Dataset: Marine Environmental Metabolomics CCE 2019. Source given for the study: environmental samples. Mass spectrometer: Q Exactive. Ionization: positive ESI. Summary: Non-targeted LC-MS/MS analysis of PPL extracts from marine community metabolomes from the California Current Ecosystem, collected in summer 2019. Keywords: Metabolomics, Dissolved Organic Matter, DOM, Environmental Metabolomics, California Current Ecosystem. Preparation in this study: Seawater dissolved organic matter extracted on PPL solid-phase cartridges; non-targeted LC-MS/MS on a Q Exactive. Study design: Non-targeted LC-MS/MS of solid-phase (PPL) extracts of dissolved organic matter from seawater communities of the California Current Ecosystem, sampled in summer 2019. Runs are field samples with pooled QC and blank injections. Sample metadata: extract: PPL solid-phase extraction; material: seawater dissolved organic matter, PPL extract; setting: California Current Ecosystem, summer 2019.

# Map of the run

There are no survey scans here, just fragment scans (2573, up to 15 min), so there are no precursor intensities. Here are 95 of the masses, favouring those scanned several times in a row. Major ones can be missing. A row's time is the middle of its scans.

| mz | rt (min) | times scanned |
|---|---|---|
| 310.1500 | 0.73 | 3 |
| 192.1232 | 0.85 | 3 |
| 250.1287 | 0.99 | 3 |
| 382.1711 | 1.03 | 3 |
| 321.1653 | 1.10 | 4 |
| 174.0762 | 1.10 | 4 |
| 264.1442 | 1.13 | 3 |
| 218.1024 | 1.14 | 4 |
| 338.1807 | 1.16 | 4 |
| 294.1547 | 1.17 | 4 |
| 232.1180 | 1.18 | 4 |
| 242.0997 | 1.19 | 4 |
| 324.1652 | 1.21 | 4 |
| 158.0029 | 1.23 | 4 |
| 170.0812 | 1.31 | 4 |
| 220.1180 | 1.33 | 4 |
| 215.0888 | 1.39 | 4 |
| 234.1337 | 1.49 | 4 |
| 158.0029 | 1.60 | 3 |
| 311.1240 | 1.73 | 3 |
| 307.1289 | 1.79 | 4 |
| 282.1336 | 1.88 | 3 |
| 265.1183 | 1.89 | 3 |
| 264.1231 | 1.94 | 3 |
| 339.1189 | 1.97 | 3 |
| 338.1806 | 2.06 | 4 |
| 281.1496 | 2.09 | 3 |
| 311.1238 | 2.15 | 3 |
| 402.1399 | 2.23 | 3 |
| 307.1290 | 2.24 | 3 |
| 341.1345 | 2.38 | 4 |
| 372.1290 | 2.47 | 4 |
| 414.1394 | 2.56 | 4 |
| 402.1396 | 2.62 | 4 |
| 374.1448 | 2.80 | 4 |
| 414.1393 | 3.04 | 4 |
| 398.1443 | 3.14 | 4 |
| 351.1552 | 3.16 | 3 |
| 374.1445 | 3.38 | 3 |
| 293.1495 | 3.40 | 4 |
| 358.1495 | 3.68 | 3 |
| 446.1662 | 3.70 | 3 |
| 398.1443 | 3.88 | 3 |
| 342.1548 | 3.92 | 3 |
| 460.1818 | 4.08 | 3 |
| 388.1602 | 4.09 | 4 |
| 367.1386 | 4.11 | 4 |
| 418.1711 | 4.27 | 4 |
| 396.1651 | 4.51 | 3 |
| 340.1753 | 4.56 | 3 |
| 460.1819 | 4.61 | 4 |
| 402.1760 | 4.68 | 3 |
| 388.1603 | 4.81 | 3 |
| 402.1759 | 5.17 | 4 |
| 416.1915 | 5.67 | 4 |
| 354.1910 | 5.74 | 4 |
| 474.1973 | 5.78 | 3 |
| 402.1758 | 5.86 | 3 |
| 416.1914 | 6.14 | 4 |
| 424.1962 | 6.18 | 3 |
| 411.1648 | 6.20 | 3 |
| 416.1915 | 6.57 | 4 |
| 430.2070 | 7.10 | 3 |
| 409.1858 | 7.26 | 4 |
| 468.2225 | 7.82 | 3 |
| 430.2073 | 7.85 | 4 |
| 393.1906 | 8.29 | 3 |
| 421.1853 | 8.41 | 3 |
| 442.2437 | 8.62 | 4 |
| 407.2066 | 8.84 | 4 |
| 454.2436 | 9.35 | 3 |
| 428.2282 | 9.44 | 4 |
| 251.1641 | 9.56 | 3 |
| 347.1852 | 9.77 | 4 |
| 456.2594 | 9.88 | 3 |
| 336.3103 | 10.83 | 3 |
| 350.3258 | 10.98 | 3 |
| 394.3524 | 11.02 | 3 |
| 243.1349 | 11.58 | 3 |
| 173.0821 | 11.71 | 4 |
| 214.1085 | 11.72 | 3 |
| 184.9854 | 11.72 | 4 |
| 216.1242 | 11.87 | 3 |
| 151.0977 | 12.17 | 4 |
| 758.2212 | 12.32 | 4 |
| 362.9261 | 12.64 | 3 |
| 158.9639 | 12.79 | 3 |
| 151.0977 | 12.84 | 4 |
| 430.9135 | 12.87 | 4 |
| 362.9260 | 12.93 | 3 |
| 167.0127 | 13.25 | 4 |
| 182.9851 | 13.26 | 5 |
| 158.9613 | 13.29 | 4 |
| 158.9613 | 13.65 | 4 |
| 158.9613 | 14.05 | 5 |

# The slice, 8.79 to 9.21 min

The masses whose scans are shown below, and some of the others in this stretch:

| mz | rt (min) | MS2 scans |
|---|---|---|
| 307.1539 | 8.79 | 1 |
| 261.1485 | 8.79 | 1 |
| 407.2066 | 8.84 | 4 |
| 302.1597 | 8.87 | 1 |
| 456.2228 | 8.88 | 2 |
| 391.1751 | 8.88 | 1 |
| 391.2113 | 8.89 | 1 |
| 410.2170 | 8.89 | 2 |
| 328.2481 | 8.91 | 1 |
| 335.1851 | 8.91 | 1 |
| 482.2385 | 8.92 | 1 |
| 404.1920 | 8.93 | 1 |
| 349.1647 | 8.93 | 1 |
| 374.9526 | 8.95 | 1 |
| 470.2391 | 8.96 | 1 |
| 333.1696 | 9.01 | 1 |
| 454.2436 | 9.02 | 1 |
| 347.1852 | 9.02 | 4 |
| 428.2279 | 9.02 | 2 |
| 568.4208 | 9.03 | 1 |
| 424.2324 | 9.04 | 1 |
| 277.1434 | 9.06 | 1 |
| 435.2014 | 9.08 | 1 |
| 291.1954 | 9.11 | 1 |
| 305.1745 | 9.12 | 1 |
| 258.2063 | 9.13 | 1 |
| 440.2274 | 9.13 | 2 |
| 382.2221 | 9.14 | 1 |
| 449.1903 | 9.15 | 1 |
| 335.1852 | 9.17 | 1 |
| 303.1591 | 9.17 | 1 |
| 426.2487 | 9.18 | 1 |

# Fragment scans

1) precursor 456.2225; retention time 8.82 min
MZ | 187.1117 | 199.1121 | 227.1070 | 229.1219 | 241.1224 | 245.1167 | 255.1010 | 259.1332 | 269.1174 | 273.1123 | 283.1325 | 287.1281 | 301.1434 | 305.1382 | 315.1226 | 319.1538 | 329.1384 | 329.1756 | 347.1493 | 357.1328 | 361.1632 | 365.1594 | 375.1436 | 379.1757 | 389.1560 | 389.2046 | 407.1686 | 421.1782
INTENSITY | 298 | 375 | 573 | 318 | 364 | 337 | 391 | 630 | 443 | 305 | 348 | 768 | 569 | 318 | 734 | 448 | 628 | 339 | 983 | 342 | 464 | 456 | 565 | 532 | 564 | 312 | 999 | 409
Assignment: Ion formula C22H34NO9+; adduct and structure open. Confidence 1.00.
Peak formulas, by exact mass:
  m/z 187.1117 C13H15O+
  m/z 199.1121 C14H15O+
  m/z 227.1070 C15H15O2+
  m/z 229.1219 C15H17O2+
  m/z 241.1224 C16H17O2+
  m/z 259.1332 C16H19O3+
  m/z 305.1382 C17H21O5+
  m/z 319.1538 C18H23O5+
  m/z 329.1384 C19H21O5+
  m/z 329.1756 C20H25O4+
  m/z 347.1493 C19H23O6+
  m/z 357.1328 C20H21O6+
  m/z 365.1594 C19H25O7+ (loss of C3H9NO2)
  m/z 375.1436 C20H23O7+
  m/z 379.1757 C20H27O7+ (loss of C2H7NO2)
  m/z 389.2046 C18H31NO8+•

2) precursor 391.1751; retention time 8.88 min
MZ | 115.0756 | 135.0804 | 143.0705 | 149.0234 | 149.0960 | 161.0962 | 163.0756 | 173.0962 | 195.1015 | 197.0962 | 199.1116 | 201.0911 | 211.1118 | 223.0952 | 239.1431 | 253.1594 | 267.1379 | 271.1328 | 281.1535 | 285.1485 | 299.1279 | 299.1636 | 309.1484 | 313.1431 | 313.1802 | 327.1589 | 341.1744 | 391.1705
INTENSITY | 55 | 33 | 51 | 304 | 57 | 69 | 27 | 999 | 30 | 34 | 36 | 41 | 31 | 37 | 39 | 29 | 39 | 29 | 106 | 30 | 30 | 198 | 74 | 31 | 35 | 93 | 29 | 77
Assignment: Ion C21H27O7+, likely [M+H]+ of C21H26O7; structure open. Confidence 0.86.
Peak formulas, by exact mass:
  m/z 115.0756 C6H11O2+
  m/z 143.0705 C7H11O3+
  m/z 149.0234 C8H5O3+
  m/z 149.0960 C10H13O+
  m/z 161.0962 C11H13O+
  m/z 201.0911 C13H13O2+
  m/z 281.1535 C19H21O2+
  m/z 309.1484 C20H21O3+
  m/z 327.1589 C20H23O4+ (loss of CH2O2 + H2O)

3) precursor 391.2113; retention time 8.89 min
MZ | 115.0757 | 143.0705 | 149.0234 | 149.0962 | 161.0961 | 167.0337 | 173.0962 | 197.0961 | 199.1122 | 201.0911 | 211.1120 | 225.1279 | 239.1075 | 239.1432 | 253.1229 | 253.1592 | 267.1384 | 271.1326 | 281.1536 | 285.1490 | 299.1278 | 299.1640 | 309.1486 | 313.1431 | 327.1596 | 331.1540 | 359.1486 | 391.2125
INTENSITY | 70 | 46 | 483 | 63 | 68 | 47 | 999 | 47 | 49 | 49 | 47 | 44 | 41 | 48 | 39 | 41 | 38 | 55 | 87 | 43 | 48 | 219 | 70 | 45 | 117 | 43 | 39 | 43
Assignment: Ion formula C22H31O6+; adduct and structure open. Confidence 0.99.
Peak formulas, by exact mass:
  m/z 115.0757 C6H11O2+
  m/z 143.0705 C7H11O3+
  m/z 149.0234 C8H5O3+
  m/z 149.0962 C10H13O+
  m/z 161.0961 C11H13O+
  m/z 167.0337 C8H7O4+
  m/z 197.0961 C14H13O+
  m/z 199.1122 C14H15O+
  m/z 201.0911 C13H13O2+
  m/z 211.1120 C15H15O+
  m/z 225.1279 C16H17O+
  m/z 239.1432 C17H19O+
  m/z 253.1592 C18H21O+
  m/z 271.1326 C17H19O3+
  m/z 281.1536 C19H21O2+
  m/z 285.1490 C18H21O3+
  m/z 299.1640 C19H23O3+ (loss of C3H8O3)
  m/z 309.1486 C20H21O3+
  m/z 313.1431 C19H21O4+
  m/z 327.1596 C20H23O4+
  m/z 331.1540 C19H23O5+ (loss of C3H8O)
  m/z 391.2125 C22H31O6+ (precursor)

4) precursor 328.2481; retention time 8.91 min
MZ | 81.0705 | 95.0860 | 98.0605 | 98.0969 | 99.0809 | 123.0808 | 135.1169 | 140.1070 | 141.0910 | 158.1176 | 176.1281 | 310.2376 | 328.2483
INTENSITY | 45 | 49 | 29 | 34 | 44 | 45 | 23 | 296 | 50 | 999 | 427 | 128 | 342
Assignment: Level 3: C18H33NO4 | [M+H]+ | CC(C)CC1NC(=O)CCCCCCCC(C)OC(=O)CC1O or isomer.
Peak formulas, by exact mass:
  m/z 123.0808 C8H11O+
  m/z 135.1169 C10H15+
  m/z 140.1070 C8H14NO+
  m/z 158.1176 C8H16NO2+
  m/z 176.1281 C8H18NO3+
  m/z 310.2376 C18H32NO3+ (loss of H2O)
  m/z 328.2483 C18H34NO4+ (precursor)

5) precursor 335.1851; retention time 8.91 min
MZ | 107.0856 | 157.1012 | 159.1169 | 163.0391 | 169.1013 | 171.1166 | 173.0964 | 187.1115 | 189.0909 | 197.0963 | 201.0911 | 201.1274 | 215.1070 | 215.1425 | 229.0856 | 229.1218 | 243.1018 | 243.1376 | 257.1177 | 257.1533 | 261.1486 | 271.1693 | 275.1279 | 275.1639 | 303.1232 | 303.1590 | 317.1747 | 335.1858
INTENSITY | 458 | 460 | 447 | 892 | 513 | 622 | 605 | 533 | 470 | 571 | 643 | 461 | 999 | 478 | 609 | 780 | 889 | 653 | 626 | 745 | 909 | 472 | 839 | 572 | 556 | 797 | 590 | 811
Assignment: Ion formula C19H27O5+; adduct and structure open. Confidence 1.00.
Peak formulas, by exact mass:
  m/z 107.0856 C8H11+
  m/z 157.1012 C12H13+
  m/z 159.1169 C12H15+
  m/z 163.0391 C9H7O3+
  m/z 169.1013 C13H13+
  m/z 171.1166 C13H15+
  m/z 187.1115 C13H15O+
  m/z 189.0909 C12H13O2+
  m/z 201.0911 C13H13O2+
  m/z 201.1274 C14H17O+
  m/z 215.1070 C14H15O2+
  m/z 243.1376 C16H19O2+ (loss of C3H8O3)
  m/z 257.1177 C16H17O3+
  m/z 257.1533 C17H21O2+ (loss of C2H6O3)
  m/z 261.1486 C16H21O3+ (loss of C3H6O2)
  m/z 271.1693 C18H23O2+ (loss of CH2O2 + H2O)
  m/z 275.1279 C16H19O4+ (loss of C3H8O)
  m/z 275.1639 C17H23O3+ (loss of C2H4O2)
  m/z 303.1590 C18H23O4+ (loss of CH4O)
  m/z 317.1747 C19H25O4+ (loss of H2O)
  m/z 335.1858 C19H27O5+ (precursor)

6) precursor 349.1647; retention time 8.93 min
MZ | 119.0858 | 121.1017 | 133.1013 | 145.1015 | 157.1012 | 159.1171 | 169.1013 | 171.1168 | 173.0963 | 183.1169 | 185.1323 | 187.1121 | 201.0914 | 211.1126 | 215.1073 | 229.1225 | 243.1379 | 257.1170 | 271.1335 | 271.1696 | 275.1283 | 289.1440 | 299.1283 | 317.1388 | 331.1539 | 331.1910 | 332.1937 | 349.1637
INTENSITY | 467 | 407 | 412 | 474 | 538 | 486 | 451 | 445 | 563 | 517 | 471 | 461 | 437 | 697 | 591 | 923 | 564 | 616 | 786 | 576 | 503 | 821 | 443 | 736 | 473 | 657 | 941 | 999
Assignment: Ion formula C19H25O6+; adduct and structure open. Confidence 1.00.
Peak formulas, by exact mass:
  m/z 119.0858 C9H11+
  m/z 121.1017 C9H13+
  m/z 133.1013 C10H13+
  m/z 145.1015 C11H13+
  m/z 157.1012 C12H13+
  m/z 159.1171 C12H15+
  m/z 169.1013 C13H13+
  m/z 171.1168 C13H15+
  m/z 183.1169 C14H15+
  m/z 185.1323 C14H17+
  m/z 187.1121 C13H15O+
  m/z 201.0914 C13H13O2+
  m/z 211.1126 C15H15O+
  m/z 215.1073 C14H15O2+
  m/z 229.1225 C15H17O2+
  m/z 243.1379 C16H19O2+
  m/z 257.1170 C16H17O3+ (loss of C3H8O3)
  m/z 271.1335 C17H19O3+ (loss of C2H6O3)
  m/z 271.1696 C18H23O2+ (loss of CH2O4)
  m/z 275.1283 C16H19O4+ (loss of C3H6O2)
  m/z 289.1440 C17H21O4+ (loss of C2H4O2)
  m/z 299.1283 C18H19O4+
  m/z 317.1388 C18H21O5+ (loss of CH4O)
  m/z 331.1539 C19H23O5+ (loss of H2O)
  m/z 349.1637 C19H25O6+ (precursor)

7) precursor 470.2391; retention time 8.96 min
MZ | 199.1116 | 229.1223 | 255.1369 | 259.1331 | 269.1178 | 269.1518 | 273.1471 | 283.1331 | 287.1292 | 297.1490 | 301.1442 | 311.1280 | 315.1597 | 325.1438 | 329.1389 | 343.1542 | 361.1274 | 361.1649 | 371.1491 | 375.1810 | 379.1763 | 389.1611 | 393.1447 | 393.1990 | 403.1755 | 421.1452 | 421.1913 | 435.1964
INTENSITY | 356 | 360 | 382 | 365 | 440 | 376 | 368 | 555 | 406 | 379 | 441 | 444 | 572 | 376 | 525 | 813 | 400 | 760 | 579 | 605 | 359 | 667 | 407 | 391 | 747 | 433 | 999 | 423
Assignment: Ion formula C23H36NO9+; adduct and structure open.

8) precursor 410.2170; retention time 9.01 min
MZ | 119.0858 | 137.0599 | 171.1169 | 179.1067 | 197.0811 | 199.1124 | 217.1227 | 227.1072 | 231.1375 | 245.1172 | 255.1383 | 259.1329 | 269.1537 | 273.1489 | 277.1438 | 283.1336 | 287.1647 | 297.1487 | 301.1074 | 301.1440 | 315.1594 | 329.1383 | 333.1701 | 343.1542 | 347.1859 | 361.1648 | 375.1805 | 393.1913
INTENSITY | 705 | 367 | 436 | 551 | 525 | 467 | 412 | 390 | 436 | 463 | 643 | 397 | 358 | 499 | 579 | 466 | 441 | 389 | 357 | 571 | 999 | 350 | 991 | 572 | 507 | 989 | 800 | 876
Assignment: Ion C21H32NO7+, likely [M+NH4]+ of C21H28O7; structure open. Confidence 0.98.
Peak formulas, by exact mass:
  m/z 119.0858 C9H11+
  m/z 137.0599 C8H9O2+
  m/z 171.1169 C13H15+
  m/z 179.1067 C11H15O2+
  m/z 197.0811 C10H13O4+
  m/z 199.1124 C14H15O+
  m/z 217.1227 C14H17O2+
  m/z 245.1172 C15H17O3+
  m/z 259.1329 C16H19O3+
  m/z 269.1537 C18H21O2+
  m/z 273.1489 C17H21O3+
  m/z 277.1438 C16H21O4+
  m/z 283.1336 C18H19O3+
  m/z 287.1647 C18H23O3+
  m/z 297.1487 C19H21O3+
  m/z 301.1440 C18H21O4+
  m/z 315.1594 C19H23O4+
  m/z 329.1383 C19H21O5+
  m/z 333.1701 C19H25O5+ (loss of C2H7NO2)
  m/z 343.1542 C20H23O5+
  m/z 347.1859 C20H27O5+ (loss of CH5NO2)
  m/z 361.1648 C20H25O6+
  m/z 375.1805 C21H27O6+ (loss of H2O + NH3)
  m/z 393.1913 C21H29O7+ (loss of NH3)

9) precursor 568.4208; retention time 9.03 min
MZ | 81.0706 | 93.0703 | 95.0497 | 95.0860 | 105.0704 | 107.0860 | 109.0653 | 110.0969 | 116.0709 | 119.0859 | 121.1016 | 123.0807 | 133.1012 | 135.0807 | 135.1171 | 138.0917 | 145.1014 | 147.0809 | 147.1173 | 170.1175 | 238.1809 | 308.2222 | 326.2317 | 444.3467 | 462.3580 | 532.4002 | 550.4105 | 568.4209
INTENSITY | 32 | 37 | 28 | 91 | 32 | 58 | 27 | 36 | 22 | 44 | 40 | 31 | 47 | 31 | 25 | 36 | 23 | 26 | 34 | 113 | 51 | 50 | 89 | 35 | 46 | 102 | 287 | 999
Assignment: Ion formula C32H58NO7+; adduct and structure open. Confidence 0.99.
Peak formulas, by exact mass:
  m/z 81.0706 C6H9+
  m/z 93.0703 C7H9+
  m/z 95.0497 C6H7O+
  m/z 95.0860 C7H11+
  m/z 105.0704 C8H9+
  m/z 107.0860 C8H11+
  m/z 109.0653 C7H9O+
  m/z 110.0969 C7H12N+
  m/z 116.0709 C5H10NO2+
  m/z 119.0859 C9H11+
  m/z 121.1016 C9H13+
  m/z 123.0807 C8H11O+
  m/z 133.1012 C10H13+
  m/z 135.0807 C9H11O+
  m/z 135.1171 C10H15+
  m/z 138.0917 C8H12NO+
  m/z 145.1014 C11H13+
  m/z 147.0809 C10H11O+
  m/z 147.1173 C11H15+
  m/z 170.1175 C9H16NO2+
  m/z 238.1809 C14H24NO2+
  m/z 308.2222 C18H30NO3+
  m/z 462.3580 C28H48NO4+
  m/z 532.4002 C32H54NO5+ (loss of 2 H2O)
  m/z 550.4105 C32H56NO6+ (loss of H2O)
  m/z 568.4209 C32H58NO7+ (precursor)

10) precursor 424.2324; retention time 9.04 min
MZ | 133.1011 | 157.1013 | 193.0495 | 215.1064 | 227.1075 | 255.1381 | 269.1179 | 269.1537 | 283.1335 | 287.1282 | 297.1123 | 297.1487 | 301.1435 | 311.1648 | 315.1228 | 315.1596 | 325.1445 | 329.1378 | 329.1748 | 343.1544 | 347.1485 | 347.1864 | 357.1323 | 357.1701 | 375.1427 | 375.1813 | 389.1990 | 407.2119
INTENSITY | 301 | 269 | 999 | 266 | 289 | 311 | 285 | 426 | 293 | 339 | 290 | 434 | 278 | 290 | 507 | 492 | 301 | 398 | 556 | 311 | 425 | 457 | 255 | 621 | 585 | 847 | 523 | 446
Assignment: Ion C22H34NO7+, likely [M+NH4]+ of C22H30O7; structure open. Confidence 0.97.
Peak formulas, by exact mass:
  m/z 133.1011 C10H13+
  m/z 157.1013 C12H13+
  m/z 193.0495 C10H9O4+
  m/z 215.1064 C14H15O2+
  m/z 227.1075 C15H15O2+
  m/z 297.1487 C19H21O3+
  m/z 311.1648 C20H23O3+
  m/z 315.1596 C19H23O4+
  m/z 325.1445 C20H21O4+
  m/z 329.1378 C19H21O5+
  m/z 329.1748 C20H25O4+
  m/z 343.1544 C20H23O5+
  m/z 347.1485 C19H23O6+
  m/z 347.1864 C20H27O5+ (loss of C2H7NO2)
  m/z 357.1701 C21H25O5+
  m/z 375.1813 C21H27O6+

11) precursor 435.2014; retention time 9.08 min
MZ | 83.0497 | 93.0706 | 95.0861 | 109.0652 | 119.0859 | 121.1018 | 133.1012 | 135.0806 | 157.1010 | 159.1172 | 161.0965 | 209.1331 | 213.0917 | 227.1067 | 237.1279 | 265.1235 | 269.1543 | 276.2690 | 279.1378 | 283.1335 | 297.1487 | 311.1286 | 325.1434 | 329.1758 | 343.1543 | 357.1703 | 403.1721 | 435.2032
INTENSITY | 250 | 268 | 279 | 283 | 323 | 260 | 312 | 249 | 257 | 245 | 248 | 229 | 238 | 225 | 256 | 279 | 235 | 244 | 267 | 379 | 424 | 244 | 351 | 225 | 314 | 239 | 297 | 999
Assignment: Ion C23H31O8+, likely [M+H]+ of C23H30O8; structure open. Confidence 0.81.
Peak formulas, by exact mass:
  m/z 83.0497 C5H7O+
  m/z 93.0706 C7H9+
  m/z 95.0861 C7H11+
  m/z 109.0652 C7H9O+
  m/z 119.0859 C9H11+
  m/z 121.1018 C9H13+
  m/z 133.1012 C10H13+
  m/z 135.0806 C9H11O+
  m/z 157.1010 C12H13+
  m/z 159.1172 C12H15+
  m/z 161.0965 C11H13O+
  m/z 209.1331 C16H17+
  m/z 213.0917 C14H13O2+
  m/z 227.1067 C15H15O2+
  m/z 237.1279 C17H17O+
  m/z 269.1543 C18H21O2+
  m/z 283.1335 C18H19O3+
  m/z 297.1487 C19H21O3+
  m/z 325.1434 C20H21O4+
  m/z 329.1758 C20H25O4+
  m/z 343.1543 C20H23O5+ (loss of C3H8O3)
  m/z 357.1703 C21H25O5+ (loss of C2H6O3)
  m/z 435.2032 C23H31O8+ (precursor)

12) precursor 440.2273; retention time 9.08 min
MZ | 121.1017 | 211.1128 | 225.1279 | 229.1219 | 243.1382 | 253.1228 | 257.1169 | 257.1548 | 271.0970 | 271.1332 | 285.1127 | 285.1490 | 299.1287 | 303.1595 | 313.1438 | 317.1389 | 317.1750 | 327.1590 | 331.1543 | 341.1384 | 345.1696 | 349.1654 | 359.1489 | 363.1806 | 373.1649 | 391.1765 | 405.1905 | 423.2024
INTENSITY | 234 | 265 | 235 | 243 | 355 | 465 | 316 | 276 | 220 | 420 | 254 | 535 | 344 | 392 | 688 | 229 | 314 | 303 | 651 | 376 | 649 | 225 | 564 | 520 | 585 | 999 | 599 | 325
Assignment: Ion C22H34NO8+, likely [M+NH4]+ of C22H30O8; structure open. Confidence 0.98.
Peak formulas, by exact mass:
  m/z 121.1017 C9H13+
  m/z 211.1128 C15H15O+
  m/z 225.1279 C16H17O+
  m/z 229.1219 C15H17O2+
  m/z 243.1382 C16H19O2+
  m/z 257.1548 C17H21O2+
  m/z 303.1595 C18H23O4+
  m/z 313.1438 C19H21O4+
  m/z 317.1750 C19H25O4+
  m/z 327.1590 C20H23O4+
  m/z 331.1543 C19H23O5+
  m/z 341.1384 C20H21O5+
  m/z 345.1696 C20H25O5+
  m/z 349.1654 C19H25O6+ (loss of C3H9NO2)
  m/z 359.1489 C20H23O6+
  m/z 363.1806 C20H27O6+ (loss of C2H7NO2)
  m/z 373.1649 C21H25O6+
  m/z 391.1765 C21H27O7+
  m/z 405.1905 C22H29O7+ (loss of H2O + NH3)
  m/z 423.2024 C22H31O8+ (loss of NH3)

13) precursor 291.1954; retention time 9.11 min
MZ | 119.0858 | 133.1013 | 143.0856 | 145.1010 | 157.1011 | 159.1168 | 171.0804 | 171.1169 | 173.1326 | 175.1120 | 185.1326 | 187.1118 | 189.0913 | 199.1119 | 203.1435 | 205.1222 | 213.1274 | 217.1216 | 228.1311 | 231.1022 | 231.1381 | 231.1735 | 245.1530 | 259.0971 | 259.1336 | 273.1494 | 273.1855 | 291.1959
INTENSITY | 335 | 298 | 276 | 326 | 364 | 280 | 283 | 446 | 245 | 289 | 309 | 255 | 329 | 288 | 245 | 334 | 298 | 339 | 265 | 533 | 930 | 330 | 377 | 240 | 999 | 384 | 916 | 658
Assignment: Ion formula C18H27O3+; adduct and structure open. Confidence 1.00.
Peak formulas, by exact mass:
  m/z 119.0858 C9H11+
  m/z 133.1013 C10H13+
  m/z 143.0856 C11H11+
  m/z 145.1010 C11H13+
  m/z 157.1011 C12H13+
  m/z 159.1168 C12H15+
  m/z 171.1169 C13H15+
  m/z 173.1326 C13H17+
  m/z 175.1120 C12H15O+
  m/z 185.1326 C14H17+
  m/z 187.1118 C13H15O+
  m/z 189.0913 C12H13O2+
  m/z 203.1435 C14H19O+ (loss of C4H8O2)
  m/z 205.1222 C13H17O2+ (loss of C5H10O)
  m/z 213.1274 C15H17O+
  m/z 231.1381 C15H19O2+ (loss of C3H8O)
  m/z 273.1855 C18H25O2+ (loss of H2O)
  m/z 291.1959 C18H27O3+ (precursor)

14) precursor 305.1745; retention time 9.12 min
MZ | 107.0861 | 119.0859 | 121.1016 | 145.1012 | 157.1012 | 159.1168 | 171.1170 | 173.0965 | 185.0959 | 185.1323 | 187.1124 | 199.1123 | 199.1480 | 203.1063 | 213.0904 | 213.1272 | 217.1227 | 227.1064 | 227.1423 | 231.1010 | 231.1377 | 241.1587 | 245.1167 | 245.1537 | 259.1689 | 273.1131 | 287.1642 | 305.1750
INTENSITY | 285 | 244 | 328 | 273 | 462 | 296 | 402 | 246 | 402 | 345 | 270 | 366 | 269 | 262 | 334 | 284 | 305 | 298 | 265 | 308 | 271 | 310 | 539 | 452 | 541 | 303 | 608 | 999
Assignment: Ion formula C18H25O4+; adduct and structure open. Confidence 1.00.
Peak formulas, by exact mass:
  m/z 107.0861 C8H11+
  m/z 119.0859 C9H11+
  m/z 121.1016 C9H13+
  m/z 145.1012 C11H13+
  m/z 157.1012 C12H13+
  m/z 159.1168 C12H15+
  m/z 171.1170 C13H15+
  m/z 185.0959 C13H13O+
  m/z 185.1323 C14H17+
  m/z 187.1124 C13H15O+
  m/z 199.1123 C14H15O+
  m/z 199.1480 C15H19+
  m/z 203.1063 C13H15O2+
  m/z 213.1272 C15H17O+ (loss of C3H8O3)
  m/z 217.1227 C14H17O2+ (loss of C4H8O2)
  m/z 227.1064 C15H15O2+
  m/z 231.1377 C15H19O2+ (loss of C3H6O2)
  m/z 241.1587 C17H21O+ (loss of CH2O2 + H2O)
  m/z 245.1537 C16H21O2+ (loss of C2H4O2)
  m/z 259.1689 C17H23O2+ (loss of CH2O2)
  m/z 287.1642 C18H23O3+ (loss of H2O)
  m/z 305.1750 C18H25O4+ (precursor)

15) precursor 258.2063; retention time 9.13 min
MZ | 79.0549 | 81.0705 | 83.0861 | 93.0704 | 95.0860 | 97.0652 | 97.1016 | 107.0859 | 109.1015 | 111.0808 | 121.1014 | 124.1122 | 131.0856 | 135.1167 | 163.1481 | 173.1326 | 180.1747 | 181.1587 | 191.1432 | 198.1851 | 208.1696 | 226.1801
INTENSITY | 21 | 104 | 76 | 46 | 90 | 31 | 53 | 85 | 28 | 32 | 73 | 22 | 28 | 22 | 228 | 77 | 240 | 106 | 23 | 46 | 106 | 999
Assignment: Ion C14H28NO3+, likely [M+H]+ of C14H27NO3; structure open. Confidence 0.99.
Peak formulas, by exact mass:
  m/z 81.0705 C6H9+
  m/z 83.0861 C6H11+
  m/z 93.0704 C7H9+
  m/z 95.0860 C7H11+
  m/z 97.1016 C7H13+
  m/z 107.0859 C8H11+
  m/z 121.1014 C9H13+
  m/z 163.1481 C12H19+
  m/z 173.1326 C13H17+
  m/z 180.1747 C12H22N+ (loss of C2H6O3)
  m/z 181.1587 C12H21O+ (loss of C2H7NO2)
  m/z 198.1851 C12H24NO+ (loss of C2H4O2)
  m/z 208.1696 C13H22NO+
  m/z 226.1801 C13H24NO2+ (loss of CH4O)
Ranked candidates for C14H27NO3 [M+H]+:
  COC(=O)CCCCCCCCCCCC(N)=O (in silico): 9%
  14-amino-14-oxotetradecanoic acid, NC(=O)CCCCCCCCCCCCC(=O)O (in silico): 3%
  none of these: 88%

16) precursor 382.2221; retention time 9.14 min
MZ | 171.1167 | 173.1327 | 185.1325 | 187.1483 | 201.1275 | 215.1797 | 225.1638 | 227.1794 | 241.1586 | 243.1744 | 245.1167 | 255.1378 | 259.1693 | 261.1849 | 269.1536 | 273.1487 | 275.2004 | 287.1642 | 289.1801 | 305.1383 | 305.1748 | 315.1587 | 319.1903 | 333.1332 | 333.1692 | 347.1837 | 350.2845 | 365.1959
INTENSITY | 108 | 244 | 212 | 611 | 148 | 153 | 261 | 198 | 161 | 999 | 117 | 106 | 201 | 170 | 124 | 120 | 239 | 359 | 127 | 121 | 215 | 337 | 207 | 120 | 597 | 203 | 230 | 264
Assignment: Ion C20H32NO6+, likely [M+NH4]+ of C20H28O6; structure open. Confidence 0.99.
Peak formulas, by exact mass:
  m/z 171.1167 C13H15+
  m/z 173.1327 C13H17+
  m/z 185.1325 C14H17+
  m/z 187.1483 C14H19+
  m/z 201.1275 C14H17O+
  m/z 215.1797 C16H23+
  m/z 225.1638 C17H21+
  m/z 227.1794 C17H23+
  m/z 241.1586 C17H21O+
  m/z 243.1744 C17H23O+
  m/z 255.1378 C17H19O2+
  m/z 259.1693 C17H23O2+
  m/z 261.1849 C17H25O2+
  m/z 269.1536 C18H21O2+
  m/z 273.1487 C17H21O3+
  m/z 275.2004 C18H27O2+
  m/z 287.1642 C18H23O3+
  m/z 289.1801 C18H25O3+ (loss of C2H7NO3)
  m/z 305.1383 C17H21O5+
  m/z 305.1748 C18H25O4+ (loss of C2H7NO2)
  m/z 315.1587 C19H23O4+
  m/z 319.1903 C19H27O4+ (loss of CH5NO2)
  m/z 333.1692 C19H25O5+
  m/z 365.1959 C20H29O6+ (loss of NH3)

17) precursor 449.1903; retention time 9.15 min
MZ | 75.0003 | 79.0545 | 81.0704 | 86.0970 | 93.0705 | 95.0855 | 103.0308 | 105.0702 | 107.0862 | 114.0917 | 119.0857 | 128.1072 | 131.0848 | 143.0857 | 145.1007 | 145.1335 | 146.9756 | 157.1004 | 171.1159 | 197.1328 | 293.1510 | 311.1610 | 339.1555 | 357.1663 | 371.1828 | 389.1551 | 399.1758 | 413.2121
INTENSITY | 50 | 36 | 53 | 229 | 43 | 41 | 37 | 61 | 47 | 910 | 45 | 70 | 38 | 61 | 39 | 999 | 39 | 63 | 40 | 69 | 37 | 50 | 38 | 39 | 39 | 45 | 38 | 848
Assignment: Fragments with one fitting formula: 143.0857 C11H11+, 128.1072 C7H14NO+, 114.0917 C6H12NO+, 105.0702 C8H9+, 86.0970 C5H12N+, 81.0704 C6H9+.

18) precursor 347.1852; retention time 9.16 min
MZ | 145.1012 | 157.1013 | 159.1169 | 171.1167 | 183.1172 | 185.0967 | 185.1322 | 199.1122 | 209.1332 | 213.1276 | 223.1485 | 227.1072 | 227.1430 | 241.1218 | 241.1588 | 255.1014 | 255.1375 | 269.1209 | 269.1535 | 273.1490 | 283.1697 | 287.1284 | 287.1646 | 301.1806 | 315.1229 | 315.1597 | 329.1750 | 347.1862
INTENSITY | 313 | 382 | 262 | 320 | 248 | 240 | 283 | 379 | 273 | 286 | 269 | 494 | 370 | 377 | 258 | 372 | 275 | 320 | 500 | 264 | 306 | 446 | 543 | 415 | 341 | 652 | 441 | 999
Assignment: Ion formula C20H27O5+; adduct and structure open. Confidence 1.00.
Peak formulas, by exact mass:
  m/z 145.1012 C11H13+
  m/z 157.1013 C12H13+
  m/z 159.1169 C12H15+
  m/z 171.1167 C13H15+
  m/z 183.1172 C14H15+
  m/z 185.0967 C13H13O+
  m/z 185.1322 C14H17+
  m/z 199.1122 C14H15O+
  m/z 209.1332 C16H17+
  m/z 213.1276 C15H17O+
  m/z 223.1485 C17H19+
  m/z 227.1072 C15H15O2+
  m/z 227.1430 C16H19O+
  m/z 241.1588 C17H21O+
  m/z 255.1375 C17H19O2+ (loss of C3H8O3)
  m/z 269.1535 C18H21O2+ (loss of C2H6O3)
  m/z 273.1490 C17H21O3+ (loss of C3H6O2)
  m/z 283.1697 C19H23O2+ (loss of CH2O2 + H2O)
  m/z 287.1284 C17H19O4+ (loss of C3H8O)
  m/z 287.1646 C18H23O3+ (loss of C2H4O2)
  m/z 301.1806 C19H25O3+ (loss of CH2O2)
  m/z 315.1597 C19H23O4+ (loss of CH4O)
  m/z 329.1750 C20H25O4+ (loss of H2O)
  m/z 347.1862 C20H27O5+ (precursor)

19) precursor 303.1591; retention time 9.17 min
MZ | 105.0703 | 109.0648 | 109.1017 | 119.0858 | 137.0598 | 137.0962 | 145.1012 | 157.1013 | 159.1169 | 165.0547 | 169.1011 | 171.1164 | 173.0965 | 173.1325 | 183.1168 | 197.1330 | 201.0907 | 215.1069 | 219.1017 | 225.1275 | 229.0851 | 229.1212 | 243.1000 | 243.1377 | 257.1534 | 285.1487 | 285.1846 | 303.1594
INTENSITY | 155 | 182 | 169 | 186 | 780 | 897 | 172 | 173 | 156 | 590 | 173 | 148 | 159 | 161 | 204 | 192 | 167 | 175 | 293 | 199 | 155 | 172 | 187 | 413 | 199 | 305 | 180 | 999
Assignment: Ion formula C18H23O4+; adduct and structure open. Confidence 1.00.
Peak formulas, by exact mass:
  m/z 105.0703 C8H9+
  m/z 109.0648 C7H9O+
  m/z 109.1017 C8H13+
  m/z 119.0858 C9H11+
  m/z 137.0598 C8H9O2+
  m/z 137.0962 C9H13O+
  m/z 145.1012 C11H13+
  m/z 157.1013 C12H13+
  m/z 159.1169 C12H15+
  m/z 165.0547 C9H9O3+
  m/z 169.1011 C13H13+
  m/z 171.1164 C13H15+
  m/z 173.1325 C13H17+
  m/z 183.1168 C14H15+
  m/z 197.1330 C15H17+
  m/z 201.0907 C13H13O2+
  m/z 215.1069 C14H15O2+ (loss of C4H8O2)
  m/z 219.1017 C13H15O3+ (loss of C5H8O)
  m/z 225.1275 C16H17O+ (loss of C2H6O3)
  m/z 243.1377 C16H19O2+ (loss of C2H4O2)
  m/z 257.1534 C17H21O2+ (loss of CH2O2)
  m/z 285.1487 C18H21O3+ (loss of H2O)
  m/z 303.1594 C18H23O4+ (precursor)

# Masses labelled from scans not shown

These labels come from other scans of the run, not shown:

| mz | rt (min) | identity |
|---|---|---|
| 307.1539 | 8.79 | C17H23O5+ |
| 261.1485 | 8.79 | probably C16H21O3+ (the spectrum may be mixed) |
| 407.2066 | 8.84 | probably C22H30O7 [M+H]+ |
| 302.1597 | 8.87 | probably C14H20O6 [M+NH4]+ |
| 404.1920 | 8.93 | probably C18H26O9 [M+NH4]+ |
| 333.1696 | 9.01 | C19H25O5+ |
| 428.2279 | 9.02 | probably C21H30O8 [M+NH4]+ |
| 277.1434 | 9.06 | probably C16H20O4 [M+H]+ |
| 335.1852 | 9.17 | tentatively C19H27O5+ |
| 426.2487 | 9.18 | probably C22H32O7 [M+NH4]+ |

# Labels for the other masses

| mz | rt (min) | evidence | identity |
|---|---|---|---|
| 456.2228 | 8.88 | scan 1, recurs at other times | C22H34NO9+ (perhaps background, or a peak's tail) |
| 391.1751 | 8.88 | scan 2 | probably C21H26O7 [M+H]+ |
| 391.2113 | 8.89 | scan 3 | C22H31O6+ |
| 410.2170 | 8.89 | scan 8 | probably C21H28O7 [M+NH4]+ |
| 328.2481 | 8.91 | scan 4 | tentatively CC(C)CC1NC(=O)CCCCCCCC(C)OC(=O)CC1O or an isomer, C18H33NO4 [M+H]+ |
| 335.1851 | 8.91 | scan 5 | C19H27O5+ |
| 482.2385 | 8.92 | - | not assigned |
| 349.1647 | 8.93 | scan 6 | C19H25O6+ |
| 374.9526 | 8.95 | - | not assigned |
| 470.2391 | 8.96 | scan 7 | probably C23H36NO9+ |
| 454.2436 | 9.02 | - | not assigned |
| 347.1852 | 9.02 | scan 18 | C20H27O5+ |
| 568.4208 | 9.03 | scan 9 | C32H58NO7+ |
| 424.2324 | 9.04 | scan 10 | probably C22H30O7 [M+NH4]+ |
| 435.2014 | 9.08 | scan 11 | probably C23H30O8 [M+H]+ |
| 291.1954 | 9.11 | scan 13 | C18H27O3+ |
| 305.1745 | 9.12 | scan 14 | C18H25O4+ |
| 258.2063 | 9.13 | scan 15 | probably C14H27NO3 [M+H]+ |
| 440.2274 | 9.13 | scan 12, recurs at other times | probably C22H30O8 [M+NH4]+ (perhaps background, or a peak's tail) |
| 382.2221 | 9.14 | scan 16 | probably C20H28O6 [M+NH4]+ |
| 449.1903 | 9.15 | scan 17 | not assigned |
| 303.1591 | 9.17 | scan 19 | C18H23O4+ |